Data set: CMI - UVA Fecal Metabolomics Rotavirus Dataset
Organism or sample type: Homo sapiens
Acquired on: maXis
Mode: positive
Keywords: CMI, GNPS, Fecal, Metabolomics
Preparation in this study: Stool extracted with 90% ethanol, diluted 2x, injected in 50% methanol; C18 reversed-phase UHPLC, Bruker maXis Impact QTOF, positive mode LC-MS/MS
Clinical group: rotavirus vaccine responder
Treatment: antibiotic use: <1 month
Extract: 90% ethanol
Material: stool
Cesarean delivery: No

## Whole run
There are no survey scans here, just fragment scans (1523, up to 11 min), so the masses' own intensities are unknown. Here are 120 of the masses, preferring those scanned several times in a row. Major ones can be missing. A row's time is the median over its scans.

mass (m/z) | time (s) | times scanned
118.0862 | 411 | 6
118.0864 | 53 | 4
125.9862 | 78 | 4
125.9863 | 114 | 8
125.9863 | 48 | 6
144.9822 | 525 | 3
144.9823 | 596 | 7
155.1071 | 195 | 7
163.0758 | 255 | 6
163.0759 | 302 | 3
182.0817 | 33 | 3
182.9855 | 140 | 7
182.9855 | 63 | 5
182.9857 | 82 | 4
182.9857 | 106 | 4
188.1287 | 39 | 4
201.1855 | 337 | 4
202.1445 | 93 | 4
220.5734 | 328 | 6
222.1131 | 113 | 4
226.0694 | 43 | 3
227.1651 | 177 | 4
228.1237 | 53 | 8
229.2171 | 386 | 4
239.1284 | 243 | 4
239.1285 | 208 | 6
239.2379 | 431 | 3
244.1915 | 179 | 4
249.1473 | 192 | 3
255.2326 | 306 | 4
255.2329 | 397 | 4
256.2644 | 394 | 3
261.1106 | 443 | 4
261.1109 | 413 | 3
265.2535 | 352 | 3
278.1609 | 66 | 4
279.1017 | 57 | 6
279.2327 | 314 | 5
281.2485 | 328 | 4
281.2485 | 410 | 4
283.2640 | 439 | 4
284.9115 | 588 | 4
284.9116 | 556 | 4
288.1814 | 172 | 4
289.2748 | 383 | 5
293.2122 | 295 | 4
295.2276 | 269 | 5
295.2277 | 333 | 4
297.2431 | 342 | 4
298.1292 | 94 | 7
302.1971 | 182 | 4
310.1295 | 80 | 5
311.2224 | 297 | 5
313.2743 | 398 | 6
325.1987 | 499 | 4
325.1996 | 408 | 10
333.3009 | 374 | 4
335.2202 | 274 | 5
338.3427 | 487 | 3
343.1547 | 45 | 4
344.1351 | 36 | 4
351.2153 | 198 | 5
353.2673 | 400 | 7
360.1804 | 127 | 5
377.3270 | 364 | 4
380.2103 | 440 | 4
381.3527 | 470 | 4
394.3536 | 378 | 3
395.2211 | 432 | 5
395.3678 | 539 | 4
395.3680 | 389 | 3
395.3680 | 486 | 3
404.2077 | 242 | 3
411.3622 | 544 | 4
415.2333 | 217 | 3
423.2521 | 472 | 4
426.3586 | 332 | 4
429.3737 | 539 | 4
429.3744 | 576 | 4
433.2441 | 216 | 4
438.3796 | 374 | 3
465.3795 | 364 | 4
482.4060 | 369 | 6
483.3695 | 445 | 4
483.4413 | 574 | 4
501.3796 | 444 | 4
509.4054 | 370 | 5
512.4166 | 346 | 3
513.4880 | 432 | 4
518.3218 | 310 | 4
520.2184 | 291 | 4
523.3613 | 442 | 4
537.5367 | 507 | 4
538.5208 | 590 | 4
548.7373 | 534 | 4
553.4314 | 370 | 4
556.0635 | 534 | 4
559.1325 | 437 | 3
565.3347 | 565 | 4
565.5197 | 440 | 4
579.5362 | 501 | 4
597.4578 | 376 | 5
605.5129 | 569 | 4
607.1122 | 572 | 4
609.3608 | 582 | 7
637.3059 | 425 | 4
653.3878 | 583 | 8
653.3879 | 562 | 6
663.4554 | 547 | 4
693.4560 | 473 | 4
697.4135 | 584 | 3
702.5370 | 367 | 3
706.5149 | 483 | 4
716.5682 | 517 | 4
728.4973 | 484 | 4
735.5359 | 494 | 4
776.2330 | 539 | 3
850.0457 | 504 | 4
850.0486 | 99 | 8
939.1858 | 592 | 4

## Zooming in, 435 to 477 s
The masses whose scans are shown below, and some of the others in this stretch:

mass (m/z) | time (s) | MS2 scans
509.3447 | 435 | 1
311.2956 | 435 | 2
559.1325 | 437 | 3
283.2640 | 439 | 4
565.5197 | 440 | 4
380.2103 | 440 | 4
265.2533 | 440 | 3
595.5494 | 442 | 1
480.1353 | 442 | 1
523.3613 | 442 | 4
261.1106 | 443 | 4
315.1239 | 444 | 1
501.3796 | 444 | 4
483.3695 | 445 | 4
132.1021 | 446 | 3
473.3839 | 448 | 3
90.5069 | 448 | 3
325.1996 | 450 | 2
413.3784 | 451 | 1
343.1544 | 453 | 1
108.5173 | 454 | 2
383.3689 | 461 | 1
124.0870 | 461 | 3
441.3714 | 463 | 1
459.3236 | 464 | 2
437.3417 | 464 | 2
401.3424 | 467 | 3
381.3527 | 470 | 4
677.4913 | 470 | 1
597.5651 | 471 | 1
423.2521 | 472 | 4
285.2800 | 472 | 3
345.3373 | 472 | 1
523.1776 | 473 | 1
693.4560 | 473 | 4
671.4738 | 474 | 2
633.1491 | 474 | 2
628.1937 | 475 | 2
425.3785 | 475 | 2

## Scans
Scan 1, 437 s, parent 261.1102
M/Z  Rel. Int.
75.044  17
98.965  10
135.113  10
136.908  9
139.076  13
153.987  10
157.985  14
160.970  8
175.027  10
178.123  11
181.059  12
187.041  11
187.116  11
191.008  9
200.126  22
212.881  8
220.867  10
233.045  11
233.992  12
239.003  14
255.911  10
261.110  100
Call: Low-mass fragments fit 135.113 C5H15N2O2+, 75.044 C3H7O2+.

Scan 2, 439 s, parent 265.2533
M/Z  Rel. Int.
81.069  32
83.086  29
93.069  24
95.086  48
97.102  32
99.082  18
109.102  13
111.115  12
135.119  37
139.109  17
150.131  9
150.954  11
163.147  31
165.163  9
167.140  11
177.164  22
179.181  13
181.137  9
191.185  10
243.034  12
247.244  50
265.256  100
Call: Low-mass fragments fit 165.163 C12H21+, 97.102 C7H13+, 95.086 C7H11+, 83.086 C6H11+.

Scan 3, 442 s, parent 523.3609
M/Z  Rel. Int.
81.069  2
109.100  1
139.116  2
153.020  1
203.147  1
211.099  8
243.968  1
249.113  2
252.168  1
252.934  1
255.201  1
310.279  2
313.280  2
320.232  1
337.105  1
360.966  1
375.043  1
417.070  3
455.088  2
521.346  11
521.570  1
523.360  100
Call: Tentative composition C28H52NaO7+. This ion alone may not settle the call.

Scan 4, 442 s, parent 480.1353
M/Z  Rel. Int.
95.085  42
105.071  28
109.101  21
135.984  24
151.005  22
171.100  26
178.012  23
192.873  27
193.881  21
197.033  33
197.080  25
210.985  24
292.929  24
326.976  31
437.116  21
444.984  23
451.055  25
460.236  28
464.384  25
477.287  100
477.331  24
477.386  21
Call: Low-mass fragments fit 109.101 C8H13+, 105.071 C8H9+, 95.085 C7H11+.

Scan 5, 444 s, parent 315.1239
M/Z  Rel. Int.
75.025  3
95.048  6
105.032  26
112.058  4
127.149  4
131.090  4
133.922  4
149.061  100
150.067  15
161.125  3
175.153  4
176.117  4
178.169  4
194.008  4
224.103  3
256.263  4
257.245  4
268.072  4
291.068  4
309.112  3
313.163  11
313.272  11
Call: Likely formula C18H18O5 ([M+H]+, ion C18H19O5+). A better scan would help confirm this. (p = 0.81).
Peaks: m/z 95.048 C6H7O+ | m/z 149.061 C9H9O2+ | m/z 150.067 C9H10O2+•
Ranked candidates for C18H18O5 [M+H]+: Diethylene glycol dibenzoate, O=C(OCCOCCOC(=O)c1ccccc1)c1ccccc1 0.39 | something else 0.61

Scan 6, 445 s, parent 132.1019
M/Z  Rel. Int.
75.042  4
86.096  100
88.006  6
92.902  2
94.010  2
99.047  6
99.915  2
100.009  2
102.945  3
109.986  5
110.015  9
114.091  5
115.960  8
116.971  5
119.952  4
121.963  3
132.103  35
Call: [M+H]+ of C6H13NO2; a weak lead is Leucine, CC(C)CC(N)C(=O)O or something close to it. (p = 0.50).
Peaks: m/z 86.096 C5H12N+ (CH2O2 lost) | m/z 114.091 C6H12NO+ (H2O lost) | m/z 132.103 C6H14NO2+ precursor

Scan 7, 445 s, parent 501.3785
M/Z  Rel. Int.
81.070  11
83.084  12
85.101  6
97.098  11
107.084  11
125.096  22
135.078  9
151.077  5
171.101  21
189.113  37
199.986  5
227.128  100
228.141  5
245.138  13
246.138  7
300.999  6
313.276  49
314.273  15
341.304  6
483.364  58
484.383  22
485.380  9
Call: Tentative composition C28H53O7+. A better scan would help confirm this.

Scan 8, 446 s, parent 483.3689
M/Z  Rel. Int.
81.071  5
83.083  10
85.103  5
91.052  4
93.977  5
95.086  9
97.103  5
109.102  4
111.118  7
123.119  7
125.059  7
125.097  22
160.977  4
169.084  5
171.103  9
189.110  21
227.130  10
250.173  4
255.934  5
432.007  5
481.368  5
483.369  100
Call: Low-mass fragments fit 125.097 C8H13O+, 109.102 C8H13+, 95.086 C7H11+.

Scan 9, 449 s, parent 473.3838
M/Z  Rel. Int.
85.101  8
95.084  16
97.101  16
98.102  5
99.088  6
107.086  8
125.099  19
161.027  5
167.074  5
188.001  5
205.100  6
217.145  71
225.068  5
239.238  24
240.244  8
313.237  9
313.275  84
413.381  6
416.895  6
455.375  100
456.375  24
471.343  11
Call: Low-mass fragments fit 97.101 C7H13+, 85.101 C6H13+.

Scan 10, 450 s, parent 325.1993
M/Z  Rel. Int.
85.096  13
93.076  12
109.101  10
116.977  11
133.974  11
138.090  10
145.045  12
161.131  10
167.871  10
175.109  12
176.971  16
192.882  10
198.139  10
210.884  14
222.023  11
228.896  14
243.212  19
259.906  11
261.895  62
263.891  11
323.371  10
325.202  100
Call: Low-mass fragments fit 109.101 C8H13+.

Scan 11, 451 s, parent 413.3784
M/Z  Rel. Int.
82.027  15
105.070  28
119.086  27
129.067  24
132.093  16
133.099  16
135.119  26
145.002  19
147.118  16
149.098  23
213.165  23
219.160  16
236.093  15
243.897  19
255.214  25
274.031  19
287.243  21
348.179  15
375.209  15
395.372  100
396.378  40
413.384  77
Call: Low-mass fragments fit 119.086 C9H11+, 105.070 C8H9+.

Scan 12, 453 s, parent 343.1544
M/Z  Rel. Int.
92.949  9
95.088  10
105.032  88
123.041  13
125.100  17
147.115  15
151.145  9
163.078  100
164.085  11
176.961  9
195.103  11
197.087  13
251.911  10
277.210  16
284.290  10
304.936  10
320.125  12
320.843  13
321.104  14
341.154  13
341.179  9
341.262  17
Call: Composition C20H23O5+; not identified further. Some main peaks are unassigned, so the spectrum may be mixed.

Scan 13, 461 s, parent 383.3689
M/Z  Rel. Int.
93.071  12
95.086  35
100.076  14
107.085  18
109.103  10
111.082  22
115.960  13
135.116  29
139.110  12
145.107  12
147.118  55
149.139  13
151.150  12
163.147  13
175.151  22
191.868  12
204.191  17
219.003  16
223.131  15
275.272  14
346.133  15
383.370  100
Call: Low-mass fragments fit 149.139 C5H17N4O+, 135.116 C10H15+, 107.085 C8H11+, 100.076 C5H10NO+, 95.086 C7H11+.

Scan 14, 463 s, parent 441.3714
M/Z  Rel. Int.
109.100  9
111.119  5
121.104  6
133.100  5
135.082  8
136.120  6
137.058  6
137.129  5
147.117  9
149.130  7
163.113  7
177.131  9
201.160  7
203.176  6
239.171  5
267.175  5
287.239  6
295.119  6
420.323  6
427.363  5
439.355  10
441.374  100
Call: Tentative composition C30H49O2+. A better scan would help confirm this.

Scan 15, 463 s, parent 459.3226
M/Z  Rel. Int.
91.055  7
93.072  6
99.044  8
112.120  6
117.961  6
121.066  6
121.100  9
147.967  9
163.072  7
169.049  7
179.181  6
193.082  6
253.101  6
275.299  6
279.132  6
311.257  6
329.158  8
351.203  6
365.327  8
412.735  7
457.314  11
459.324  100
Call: Tentative composition C27H43N2O4+. A better scan would help confirm this.

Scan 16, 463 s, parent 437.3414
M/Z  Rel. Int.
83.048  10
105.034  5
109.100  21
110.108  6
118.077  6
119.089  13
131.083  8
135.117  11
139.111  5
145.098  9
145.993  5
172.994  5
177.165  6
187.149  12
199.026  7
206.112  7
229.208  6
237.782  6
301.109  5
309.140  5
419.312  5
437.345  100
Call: Low-mass fragments fit 135.117 C10H15+.

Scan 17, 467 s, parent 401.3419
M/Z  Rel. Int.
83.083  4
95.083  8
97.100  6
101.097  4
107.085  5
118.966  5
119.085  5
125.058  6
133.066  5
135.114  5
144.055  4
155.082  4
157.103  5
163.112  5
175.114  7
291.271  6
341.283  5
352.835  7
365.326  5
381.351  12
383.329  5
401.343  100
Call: Tentative composition C27H45O2+.

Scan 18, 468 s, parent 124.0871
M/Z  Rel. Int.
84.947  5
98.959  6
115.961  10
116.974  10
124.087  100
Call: Likely inorganic or metal-containing ion. (p = 0.80)

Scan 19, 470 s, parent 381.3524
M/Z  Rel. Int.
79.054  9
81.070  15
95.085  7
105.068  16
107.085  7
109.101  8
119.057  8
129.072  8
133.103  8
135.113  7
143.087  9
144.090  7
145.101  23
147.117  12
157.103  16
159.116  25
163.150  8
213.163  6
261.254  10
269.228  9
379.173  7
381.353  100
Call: Tentative composition C28H45+.

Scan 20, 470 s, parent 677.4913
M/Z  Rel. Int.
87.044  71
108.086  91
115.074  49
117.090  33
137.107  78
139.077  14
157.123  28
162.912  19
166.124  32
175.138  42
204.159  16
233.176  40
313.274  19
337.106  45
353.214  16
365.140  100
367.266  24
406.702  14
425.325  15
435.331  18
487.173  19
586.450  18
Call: Low-mass fragments fit 137.107 C8H13N2+, 87.044 C4H7O2+.

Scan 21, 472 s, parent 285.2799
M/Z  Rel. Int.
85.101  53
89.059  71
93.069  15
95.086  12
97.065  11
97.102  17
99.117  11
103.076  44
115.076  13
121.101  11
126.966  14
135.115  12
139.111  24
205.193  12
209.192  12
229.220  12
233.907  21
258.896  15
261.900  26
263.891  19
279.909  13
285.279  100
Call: Composition C18H37O2+; not identified further.

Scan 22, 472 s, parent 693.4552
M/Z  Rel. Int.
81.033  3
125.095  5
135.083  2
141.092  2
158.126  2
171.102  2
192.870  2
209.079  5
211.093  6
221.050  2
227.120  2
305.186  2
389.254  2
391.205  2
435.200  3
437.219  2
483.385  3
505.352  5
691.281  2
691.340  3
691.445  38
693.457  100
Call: Composition C37H66NaO10+; not identified further. A better scan would help confirm this.

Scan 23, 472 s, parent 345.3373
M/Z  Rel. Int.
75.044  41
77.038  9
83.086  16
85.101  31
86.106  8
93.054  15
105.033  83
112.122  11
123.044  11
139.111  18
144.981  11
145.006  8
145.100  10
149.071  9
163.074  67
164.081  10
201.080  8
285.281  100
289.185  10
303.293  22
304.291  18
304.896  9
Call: Tentative composition C21H45O3+.

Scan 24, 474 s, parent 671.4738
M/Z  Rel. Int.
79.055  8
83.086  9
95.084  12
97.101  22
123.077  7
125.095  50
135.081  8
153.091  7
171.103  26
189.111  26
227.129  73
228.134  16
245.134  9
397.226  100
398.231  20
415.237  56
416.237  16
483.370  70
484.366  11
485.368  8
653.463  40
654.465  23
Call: Composition C37H67O10+; not identified further. A better scan would help confirm this.

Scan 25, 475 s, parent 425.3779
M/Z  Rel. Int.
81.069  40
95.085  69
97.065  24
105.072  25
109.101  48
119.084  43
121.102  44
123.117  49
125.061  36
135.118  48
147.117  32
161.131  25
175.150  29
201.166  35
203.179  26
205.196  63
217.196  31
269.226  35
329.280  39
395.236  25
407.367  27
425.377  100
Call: Composition C30H49O+; not identified further.

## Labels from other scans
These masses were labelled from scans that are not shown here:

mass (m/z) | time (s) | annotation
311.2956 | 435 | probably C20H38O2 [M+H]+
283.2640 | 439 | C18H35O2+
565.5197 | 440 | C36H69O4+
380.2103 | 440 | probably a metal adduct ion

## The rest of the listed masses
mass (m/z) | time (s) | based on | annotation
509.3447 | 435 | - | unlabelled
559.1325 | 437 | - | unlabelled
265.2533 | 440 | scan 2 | unlabelled
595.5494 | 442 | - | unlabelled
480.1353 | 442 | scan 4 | unlabelled
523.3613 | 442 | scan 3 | tentatively C28H52NaO7+
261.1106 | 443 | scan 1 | unlabelled
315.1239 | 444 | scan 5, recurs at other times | probably C18H18O5 [M+H]+ (perhaps background, or a peak's tail)
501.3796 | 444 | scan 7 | tentatively C28H53O7+
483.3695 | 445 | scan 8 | unlabelled
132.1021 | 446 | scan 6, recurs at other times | tentatively Leucine or an isomer, C6H13NO2 [M+H]+ (perhaps background, or a peak's tail)
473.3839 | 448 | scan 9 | unlabelled
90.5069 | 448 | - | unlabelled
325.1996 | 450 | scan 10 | unlabelled
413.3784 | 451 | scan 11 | unlabelled
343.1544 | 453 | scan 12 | probably C20H23O5+ (the spectrum may be mixed)
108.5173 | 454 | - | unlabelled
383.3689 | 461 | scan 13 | unlabelled
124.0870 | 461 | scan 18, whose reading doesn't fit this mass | unlabelled
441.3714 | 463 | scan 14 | tentatively C30H49O2+
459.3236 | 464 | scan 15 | tentatively C27H43N2O4+
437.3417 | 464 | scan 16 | unlabelled
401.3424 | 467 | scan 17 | tentatively C27H45O2+
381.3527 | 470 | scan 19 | tentatively C28H45+
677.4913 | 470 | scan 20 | unlabelled
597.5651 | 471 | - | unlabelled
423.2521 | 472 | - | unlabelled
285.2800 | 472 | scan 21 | probably C18H37O2+
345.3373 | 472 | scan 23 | tentatively C21H45O3+
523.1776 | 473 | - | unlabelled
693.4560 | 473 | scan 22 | probably C37H66NaO10+
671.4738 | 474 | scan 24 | probably C37H67O10+
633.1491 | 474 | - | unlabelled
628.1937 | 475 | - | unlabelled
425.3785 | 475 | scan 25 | probably C30H49O+